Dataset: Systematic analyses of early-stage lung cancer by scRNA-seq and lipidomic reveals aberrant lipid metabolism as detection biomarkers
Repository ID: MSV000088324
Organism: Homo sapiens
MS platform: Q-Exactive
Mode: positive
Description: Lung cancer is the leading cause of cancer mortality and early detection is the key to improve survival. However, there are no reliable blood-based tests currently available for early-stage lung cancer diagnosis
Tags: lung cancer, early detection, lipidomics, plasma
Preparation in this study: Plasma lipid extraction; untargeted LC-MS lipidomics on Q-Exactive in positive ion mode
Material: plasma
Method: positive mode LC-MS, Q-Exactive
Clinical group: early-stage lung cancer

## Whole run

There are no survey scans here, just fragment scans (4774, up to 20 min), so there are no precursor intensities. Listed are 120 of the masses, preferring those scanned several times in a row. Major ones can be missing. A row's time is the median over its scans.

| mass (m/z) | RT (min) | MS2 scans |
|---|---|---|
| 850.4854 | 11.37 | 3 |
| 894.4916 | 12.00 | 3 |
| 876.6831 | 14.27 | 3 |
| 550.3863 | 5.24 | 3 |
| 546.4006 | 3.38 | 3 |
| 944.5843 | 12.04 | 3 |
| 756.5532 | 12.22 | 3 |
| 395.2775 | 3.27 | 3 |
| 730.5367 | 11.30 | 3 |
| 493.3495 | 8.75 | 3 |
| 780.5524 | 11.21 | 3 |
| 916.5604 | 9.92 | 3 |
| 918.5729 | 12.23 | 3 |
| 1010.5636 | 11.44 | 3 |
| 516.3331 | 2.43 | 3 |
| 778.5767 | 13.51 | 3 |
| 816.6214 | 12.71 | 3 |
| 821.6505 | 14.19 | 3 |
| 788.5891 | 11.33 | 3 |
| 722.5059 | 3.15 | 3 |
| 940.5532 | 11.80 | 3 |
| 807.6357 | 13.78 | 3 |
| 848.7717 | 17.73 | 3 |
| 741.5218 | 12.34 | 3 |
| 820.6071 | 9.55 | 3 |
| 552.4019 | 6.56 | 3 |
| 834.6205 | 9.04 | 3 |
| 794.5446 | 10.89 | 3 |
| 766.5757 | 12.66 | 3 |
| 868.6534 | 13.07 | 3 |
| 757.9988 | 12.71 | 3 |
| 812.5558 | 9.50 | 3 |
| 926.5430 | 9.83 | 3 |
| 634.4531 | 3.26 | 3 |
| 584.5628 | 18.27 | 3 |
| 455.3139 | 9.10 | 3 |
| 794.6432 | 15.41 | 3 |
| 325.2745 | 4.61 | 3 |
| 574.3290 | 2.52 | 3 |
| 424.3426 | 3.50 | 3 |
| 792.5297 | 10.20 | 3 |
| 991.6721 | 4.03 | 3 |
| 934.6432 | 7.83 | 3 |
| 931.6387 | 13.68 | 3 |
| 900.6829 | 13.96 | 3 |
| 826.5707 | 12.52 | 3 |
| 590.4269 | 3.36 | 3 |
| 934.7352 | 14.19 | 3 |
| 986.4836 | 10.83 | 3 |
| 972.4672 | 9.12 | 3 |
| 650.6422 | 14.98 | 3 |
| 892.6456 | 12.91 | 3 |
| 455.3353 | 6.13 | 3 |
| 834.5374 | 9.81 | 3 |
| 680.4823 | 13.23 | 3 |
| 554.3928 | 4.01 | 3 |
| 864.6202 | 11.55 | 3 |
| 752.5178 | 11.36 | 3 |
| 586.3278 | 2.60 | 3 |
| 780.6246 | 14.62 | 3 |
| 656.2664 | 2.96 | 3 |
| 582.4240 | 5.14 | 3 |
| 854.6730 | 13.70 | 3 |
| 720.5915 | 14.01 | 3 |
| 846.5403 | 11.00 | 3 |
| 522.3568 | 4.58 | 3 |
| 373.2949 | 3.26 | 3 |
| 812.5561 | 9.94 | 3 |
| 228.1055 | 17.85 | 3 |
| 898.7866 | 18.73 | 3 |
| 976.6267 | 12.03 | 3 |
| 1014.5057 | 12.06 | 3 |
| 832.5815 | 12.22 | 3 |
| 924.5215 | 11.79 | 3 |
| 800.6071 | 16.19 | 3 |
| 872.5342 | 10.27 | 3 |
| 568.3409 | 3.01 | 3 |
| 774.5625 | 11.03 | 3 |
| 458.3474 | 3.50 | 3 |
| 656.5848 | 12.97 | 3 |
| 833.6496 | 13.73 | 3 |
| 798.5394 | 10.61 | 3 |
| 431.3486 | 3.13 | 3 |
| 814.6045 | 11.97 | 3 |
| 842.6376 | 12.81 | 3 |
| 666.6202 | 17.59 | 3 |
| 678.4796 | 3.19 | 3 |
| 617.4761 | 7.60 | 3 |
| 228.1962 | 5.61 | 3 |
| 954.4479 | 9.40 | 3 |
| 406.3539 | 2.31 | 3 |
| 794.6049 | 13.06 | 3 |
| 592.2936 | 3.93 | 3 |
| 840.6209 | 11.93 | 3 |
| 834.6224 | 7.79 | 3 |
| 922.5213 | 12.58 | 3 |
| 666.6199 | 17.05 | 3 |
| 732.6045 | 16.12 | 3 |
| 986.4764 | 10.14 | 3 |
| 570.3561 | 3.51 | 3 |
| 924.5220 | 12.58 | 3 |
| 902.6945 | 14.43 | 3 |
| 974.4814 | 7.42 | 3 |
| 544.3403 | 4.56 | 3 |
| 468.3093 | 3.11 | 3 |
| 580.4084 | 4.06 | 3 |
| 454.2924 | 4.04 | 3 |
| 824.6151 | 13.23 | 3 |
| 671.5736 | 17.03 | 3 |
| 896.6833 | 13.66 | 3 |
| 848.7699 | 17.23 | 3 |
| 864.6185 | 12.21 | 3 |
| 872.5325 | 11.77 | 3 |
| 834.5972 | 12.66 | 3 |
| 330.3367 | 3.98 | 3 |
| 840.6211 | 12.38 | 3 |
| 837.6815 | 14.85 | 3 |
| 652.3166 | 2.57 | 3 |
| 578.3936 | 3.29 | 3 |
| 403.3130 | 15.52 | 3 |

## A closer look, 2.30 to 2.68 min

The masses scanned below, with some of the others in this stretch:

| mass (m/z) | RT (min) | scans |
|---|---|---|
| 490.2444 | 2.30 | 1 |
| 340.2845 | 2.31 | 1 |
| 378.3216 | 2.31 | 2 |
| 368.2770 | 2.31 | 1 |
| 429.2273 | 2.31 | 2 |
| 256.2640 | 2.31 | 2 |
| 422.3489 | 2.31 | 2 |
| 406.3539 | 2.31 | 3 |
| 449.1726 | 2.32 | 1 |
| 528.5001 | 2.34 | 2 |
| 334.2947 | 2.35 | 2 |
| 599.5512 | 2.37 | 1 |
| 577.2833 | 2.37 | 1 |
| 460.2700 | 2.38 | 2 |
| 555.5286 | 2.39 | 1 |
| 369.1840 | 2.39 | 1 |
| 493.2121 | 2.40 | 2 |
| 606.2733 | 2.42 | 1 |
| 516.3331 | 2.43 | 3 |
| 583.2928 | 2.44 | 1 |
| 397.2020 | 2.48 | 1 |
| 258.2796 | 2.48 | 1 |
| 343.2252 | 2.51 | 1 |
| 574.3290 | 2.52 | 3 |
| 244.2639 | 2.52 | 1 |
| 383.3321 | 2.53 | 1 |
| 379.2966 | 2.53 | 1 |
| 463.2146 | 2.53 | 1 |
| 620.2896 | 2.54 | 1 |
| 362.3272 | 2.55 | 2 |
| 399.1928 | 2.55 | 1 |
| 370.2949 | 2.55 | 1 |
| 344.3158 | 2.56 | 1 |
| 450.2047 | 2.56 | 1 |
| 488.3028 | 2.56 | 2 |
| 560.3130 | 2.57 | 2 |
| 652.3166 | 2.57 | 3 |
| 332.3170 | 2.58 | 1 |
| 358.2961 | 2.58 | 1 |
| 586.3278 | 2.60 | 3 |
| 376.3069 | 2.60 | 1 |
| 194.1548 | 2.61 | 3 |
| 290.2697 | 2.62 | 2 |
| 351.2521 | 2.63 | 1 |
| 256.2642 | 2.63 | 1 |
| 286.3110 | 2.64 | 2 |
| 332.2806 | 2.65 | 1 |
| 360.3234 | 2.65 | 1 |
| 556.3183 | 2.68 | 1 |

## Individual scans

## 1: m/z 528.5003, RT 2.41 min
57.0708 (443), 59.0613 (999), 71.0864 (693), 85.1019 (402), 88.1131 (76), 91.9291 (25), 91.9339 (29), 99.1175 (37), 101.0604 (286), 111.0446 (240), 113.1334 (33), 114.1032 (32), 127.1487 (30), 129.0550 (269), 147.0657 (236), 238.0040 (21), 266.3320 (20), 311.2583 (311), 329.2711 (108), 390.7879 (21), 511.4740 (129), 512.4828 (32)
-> C32H66NO4+; most likely C32H62O4 as [M+NH4]+. No structure assigned. Estimated probability 0.90. Class: Fatty Acyls.
Structure candidates for C32H62O4 [M+NH4]+, most likely first: bis(11-methyldodecyl) hexanedioate, CC(C)CCCCCCCCCCOC(=O)CCCCC(=O)OCCCCCCCCCCC(C)C: 0.16; ditridecyl hexanedioate, CCCCCCCCCCCCCOC(=O)CCCCC(=O)OCCCCCCCCCCCCC: 0.12; something else: 0.72
Peak assignments: 57.0708 C4H9+; 71.0864 C5H11+; 85.1019 C6H13+; 101.0604 C5H9O2+; 111.0446 C6H7O2+; 129.0550 C6H9O3+; 147.0657 C6H11O4+; 329.2711 C19H37O4+; 511.4740 C32H63O4+ (NH3 lost)

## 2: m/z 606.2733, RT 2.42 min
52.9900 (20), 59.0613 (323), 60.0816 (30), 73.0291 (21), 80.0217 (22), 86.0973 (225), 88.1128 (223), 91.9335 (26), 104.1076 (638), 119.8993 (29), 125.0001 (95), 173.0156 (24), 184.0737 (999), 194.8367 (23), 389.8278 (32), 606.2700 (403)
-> Small ions: 104.1076 C5H14NO+, 88.1128 C5H14N+, 86.0973 C5H12N+, 59.0613 C2H7N2+.

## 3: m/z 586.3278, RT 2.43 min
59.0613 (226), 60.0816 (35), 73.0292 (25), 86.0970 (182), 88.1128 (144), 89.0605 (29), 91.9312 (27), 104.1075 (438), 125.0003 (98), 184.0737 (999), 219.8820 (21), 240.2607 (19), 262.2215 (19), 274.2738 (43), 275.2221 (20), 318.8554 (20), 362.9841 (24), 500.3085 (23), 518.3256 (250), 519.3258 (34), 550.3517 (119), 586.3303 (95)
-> Mass differences fit HCl to 550.3517. Small ions: 104.1075 C5H14NO+, 88.1128 C5H14N+, 86.0970 C5H12N+, 59.0613 C2H7N2+.

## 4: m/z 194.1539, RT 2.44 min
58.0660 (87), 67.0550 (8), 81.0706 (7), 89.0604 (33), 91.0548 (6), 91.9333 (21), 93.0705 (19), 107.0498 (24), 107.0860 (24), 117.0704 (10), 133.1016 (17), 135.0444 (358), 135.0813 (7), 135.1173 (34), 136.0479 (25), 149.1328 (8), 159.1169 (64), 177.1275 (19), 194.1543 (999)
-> C12H20NO+; most likely C12H19NO as [M+H]+. No structure assigned.

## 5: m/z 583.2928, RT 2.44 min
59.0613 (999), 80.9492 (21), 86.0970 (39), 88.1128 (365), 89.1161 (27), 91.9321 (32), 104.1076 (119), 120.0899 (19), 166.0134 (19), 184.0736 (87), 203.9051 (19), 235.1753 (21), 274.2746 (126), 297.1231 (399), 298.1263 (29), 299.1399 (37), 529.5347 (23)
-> Small ions: 104.1076 C5H14NO+, 88.1128 C5H14N+, 59.0613 C2H7N2+.

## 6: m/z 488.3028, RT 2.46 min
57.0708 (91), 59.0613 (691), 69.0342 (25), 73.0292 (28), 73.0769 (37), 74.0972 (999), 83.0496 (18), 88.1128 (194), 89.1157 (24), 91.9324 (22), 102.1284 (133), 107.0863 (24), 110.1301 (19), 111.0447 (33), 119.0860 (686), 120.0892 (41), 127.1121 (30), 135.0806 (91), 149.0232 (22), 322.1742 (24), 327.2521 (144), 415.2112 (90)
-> Small ions: 119.0860 C9H11+, 102.1284 C6H16N+, 88.1128 C5H14N+, 74.0972 C4H12N+, 59.0613 C2H7N2+, 57.0708 C4H9+.

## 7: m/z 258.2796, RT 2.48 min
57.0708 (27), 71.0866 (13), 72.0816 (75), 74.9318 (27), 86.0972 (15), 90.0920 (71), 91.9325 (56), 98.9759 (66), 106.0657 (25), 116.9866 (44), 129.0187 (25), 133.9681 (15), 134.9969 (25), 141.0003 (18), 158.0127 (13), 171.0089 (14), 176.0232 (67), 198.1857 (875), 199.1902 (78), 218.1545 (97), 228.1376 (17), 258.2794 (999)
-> Small ions: 90.0920 C4H12NO+, 72.0816 C4H10N+.

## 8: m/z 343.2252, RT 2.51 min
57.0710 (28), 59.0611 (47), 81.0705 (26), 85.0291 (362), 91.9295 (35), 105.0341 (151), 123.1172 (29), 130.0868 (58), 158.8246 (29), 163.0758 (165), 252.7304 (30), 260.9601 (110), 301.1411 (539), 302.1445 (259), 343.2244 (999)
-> Ion formula probably C20H32NaO3+. This ion alone may not settle the call.

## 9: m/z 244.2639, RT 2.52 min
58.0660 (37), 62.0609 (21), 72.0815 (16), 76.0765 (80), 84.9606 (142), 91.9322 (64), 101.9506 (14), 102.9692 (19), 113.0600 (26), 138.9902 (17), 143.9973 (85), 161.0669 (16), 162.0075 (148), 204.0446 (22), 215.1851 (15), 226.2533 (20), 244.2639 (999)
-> Ion formula probably C15H34NO+.

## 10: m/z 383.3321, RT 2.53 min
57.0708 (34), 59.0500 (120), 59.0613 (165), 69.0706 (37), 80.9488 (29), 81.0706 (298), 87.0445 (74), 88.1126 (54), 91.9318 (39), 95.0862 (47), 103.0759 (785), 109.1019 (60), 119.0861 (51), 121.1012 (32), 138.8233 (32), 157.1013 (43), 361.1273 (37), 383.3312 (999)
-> Ion formula probably C27H43O+. This spectrum alone may not be enough to confirm it.

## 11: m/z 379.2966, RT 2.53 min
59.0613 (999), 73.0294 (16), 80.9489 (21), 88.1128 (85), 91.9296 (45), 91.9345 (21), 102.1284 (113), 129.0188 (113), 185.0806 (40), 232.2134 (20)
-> Tentative formulas, best first: C22H39N2O3+ 0.68. The first would be C22H38N2O3 as [M+H]+. Under C22H39N2O3+: peaks explained: 102.1284 C6H16N+, 88.1128 C5H14N+, 59.0613 C2H7N2+.

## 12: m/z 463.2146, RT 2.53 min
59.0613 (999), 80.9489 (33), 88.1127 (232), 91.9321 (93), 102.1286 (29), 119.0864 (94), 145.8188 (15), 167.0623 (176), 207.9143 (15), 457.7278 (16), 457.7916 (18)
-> Small ions: 119.0864 C9H11+, 88.1127 C5H14N+, 59.0613 C2H7N2+.

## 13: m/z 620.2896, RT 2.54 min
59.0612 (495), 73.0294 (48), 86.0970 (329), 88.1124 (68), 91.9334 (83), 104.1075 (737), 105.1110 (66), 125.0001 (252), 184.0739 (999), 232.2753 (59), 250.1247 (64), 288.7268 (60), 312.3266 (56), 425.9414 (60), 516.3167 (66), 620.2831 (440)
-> Small ions: 104.1075 C5H14NO+, 88.1124 C5H14N+, 86.0970 C5H12N+, 59.0612 C2H7N2+.

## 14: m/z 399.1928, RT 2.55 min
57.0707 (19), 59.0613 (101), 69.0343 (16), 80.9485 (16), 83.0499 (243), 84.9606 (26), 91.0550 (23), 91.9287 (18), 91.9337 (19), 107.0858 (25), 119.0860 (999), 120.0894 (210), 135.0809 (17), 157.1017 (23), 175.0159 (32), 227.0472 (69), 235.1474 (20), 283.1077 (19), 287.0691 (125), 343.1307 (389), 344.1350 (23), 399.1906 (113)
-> Mass differences fit C4H8 to 343.1307. Small ions: 119.0860 C9H11+, 59.0613 C2H7N2+. Tentative formulas, best first: C22H27N2O5+ 0.21.

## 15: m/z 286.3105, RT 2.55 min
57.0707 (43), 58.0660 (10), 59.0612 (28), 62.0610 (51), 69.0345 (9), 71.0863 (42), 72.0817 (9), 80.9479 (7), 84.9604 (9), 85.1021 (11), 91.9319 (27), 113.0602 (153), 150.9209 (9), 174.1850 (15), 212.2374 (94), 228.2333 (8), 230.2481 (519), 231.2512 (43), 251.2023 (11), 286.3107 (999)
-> Ion formula probably C18H40NO+. Estimated probability 0.80.
Peak assignments: 57.0707 C4H9+; 62.0610 C2H8NO+; 71.0863 C5H11+; 212.2374 C14H30N+ (C4H10O lost); 230.2481 C14H32NO+ (C4H8 lost); 286.3107 C18H40NO+ (precursor)

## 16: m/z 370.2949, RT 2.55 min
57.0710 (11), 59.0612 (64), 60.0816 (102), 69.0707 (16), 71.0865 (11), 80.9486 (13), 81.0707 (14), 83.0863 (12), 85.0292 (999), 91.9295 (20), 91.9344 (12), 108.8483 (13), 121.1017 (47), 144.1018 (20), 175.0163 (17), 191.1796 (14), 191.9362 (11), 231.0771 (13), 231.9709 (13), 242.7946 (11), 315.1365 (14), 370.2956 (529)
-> C21H40NO4+; most likely C21H40NO4 as [M]+. No structure assigned. Estimated probability 0.87. Class: Fatty Acyls.
Peak assignments: 60.0816 C3H10N+; 85.0292 C4H5O2+; 121.1017 C9H13+; 370.2956 C21H40NO4+ (precursor)

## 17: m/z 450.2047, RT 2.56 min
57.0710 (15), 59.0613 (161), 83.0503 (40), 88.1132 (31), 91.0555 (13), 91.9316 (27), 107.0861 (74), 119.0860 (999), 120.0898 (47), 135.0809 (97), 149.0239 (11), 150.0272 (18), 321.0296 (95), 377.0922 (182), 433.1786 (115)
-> Mass differences fit NH3 to 433.1786. Small ions: 119.0860 C9H11+, 107.0861 C8H11+, 59.0613 C2H7N2+. Tentative formulas, best first: C22H32N3O5S+ 0.28; C25H28N3O5+ 0.10.

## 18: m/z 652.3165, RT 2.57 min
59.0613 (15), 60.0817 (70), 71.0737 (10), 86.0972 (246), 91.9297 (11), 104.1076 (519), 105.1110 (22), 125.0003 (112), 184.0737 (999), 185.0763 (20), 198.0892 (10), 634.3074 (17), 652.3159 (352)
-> Small ions: 104.1076 C5H14NO+, 86.0972 C5H12N+, 60.0817 C3H10N+.

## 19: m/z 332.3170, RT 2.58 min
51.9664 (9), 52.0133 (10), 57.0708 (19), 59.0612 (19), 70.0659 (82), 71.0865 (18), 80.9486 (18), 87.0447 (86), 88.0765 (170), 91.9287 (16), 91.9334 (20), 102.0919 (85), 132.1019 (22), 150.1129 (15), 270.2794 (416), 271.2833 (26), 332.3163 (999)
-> C19H42NO3+; most likely C19H41NO3 as [M+H]+. No structure assigned. Estimated probability 0.89. Class: Organonitrogen compounds.
Structure candidates for C19H41NO3 [M+H]+, most likely first: CCCCCCCCCCCCCN(CCO)CCOCCO (in silico): 0.20; something else: 0.80
Peak assignments: 57.0708 C4H9+; 70.0659 C4H8N+; 71.0865 C5H11+; 87.0447 C4H7O2+; 88.0765 C4H10NO+; 102.0919 C5H12NO+; 132.1019 C6H14NO2+; 270.2794 C17H36NO+ (C2H6O2 lost); 332.3163 C19H42NO3+ (precursor)

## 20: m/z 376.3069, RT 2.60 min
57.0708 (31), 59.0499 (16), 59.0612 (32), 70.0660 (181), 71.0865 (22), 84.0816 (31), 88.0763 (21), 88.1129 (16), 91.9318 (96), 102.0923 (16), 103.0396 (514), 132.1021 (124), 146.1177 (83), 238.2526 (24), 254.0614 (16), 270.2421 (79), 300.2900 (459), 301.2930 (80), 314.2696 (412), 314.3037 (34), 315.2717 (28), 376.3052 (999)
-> C20H42NO5+; most likely C20H41NO5 as [M+H]+. No structure assigned. Estimated probability 0.85.
Peak assignments: 57.0708 C4H9+; 70.0660 C4H8N+; 71.0865 C5H11+; 84.0816 C5H10N+; 88.0763 C4H10NO+; 103.0396 C4H7O3+; 132.1021 C6H14NO2+; 146.1177 C7H16NO2+; 238.2526 C16H32N+; 270.2421 C16H32NO2+; 300.2900 C18H38NO2+ (C2H4O3 lost); 314.2696 C18H36NO3+ (C2H6O2 lost); 376.3052 C20H42NO5+ (precursor)

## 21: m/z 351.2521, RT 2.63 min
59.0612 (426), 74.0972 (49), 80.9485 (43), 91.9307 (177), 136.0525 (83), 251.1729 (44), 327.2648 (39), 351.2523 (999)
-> Composition C21H35O4+; not identified further. A better scan would help confirm this.

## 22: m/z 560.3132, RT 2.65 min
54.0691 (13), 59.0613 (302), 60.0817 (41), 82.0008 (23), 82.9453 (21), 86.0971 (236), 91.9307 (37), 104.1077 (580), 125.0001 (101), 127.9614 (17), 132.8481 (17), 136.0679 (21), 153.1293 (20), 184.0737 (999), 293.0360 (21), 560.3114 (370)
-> Small ions: 104.1077 C5H14NO+, 86.0971 C5H12N+, 59.0613 C2H7N2+.

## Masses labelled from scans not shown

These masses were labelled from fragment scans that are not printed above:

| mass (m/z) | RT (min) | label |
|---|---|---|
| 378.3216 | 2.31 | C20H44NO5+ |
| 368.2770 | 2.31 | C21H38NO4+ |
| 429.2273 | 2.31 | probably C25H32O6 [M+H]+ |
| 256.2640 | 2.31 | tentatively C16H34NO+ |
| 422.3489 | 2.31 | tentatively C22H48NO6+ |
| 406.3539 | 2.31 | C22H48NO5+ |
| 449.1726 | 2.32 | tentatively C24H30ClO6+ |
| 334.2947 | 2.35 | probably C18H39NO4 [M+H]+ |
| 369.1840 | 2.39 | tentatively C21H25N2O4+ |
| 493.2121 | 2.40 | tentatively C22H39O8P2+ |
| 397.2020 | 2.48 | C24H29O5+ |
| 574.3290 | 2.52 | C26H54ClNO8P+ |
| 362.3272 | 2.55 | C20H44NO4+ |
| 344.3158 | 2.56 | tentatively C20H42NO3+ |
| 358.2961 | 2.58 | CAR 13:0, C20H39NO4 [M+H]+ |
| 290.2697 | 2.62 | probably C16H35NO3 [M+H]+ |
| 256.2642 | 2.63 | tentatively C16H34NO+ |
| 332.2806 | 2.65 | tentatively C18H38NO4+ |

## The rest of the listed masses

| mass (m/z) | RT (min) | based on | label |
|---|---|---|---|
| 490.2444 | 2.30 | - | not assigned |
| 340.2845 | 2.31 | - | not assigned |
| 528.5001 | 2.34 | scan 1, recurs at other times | probably C32H62O4 [M+NH4]+ (perhaps background, or a peak's tail) |
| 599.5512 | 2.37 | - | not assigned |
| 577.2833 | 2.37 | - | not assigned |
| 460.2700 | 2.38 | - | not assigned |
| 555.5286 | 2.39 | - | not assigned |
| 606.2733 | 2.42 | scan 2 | not assigned |
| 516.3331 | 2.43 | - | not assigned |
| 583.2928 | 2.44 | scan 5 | not assigned |
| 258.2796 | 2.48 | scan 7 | not assigned |
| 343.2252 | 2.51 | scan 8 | tentatively C20H32NaO3+ |
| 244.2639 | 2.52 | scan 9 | tentatively C15H34NO+ |
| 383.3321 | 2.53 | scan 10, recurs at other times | tentatively C27H43O+ (perhaps background, or a peak's tail) |
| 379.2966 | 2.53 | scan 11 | not assigned |
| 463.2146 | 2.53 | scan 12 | not assigned |
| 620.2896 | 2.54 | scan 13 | not assigned |
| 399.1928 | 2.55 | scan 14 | not assigned |
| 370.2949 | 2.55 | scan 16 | probably C21H40NO4 [M]+ |
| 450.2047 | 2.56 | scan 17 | not assigned |
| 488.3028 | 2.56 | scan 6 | not assigned |
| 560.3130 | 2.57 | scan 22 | not assigned |
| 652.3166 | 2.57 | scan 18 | not assigned |
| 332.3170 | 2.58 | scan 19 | probably C19H41NO3 [M+H]+ |
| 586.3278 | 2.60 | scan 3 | not assigned |
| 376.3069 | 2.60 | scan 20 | probably C20H41NO5 [M+H]+ |
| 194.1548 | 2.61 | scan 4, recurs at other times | probably C12H19NO [M+H]+ (perhaps background, or a peak's tail) |
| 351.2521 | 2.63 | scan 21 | probably C21H35O4+ |
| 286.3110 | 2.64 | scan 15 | tentatively C18H40NO+ |
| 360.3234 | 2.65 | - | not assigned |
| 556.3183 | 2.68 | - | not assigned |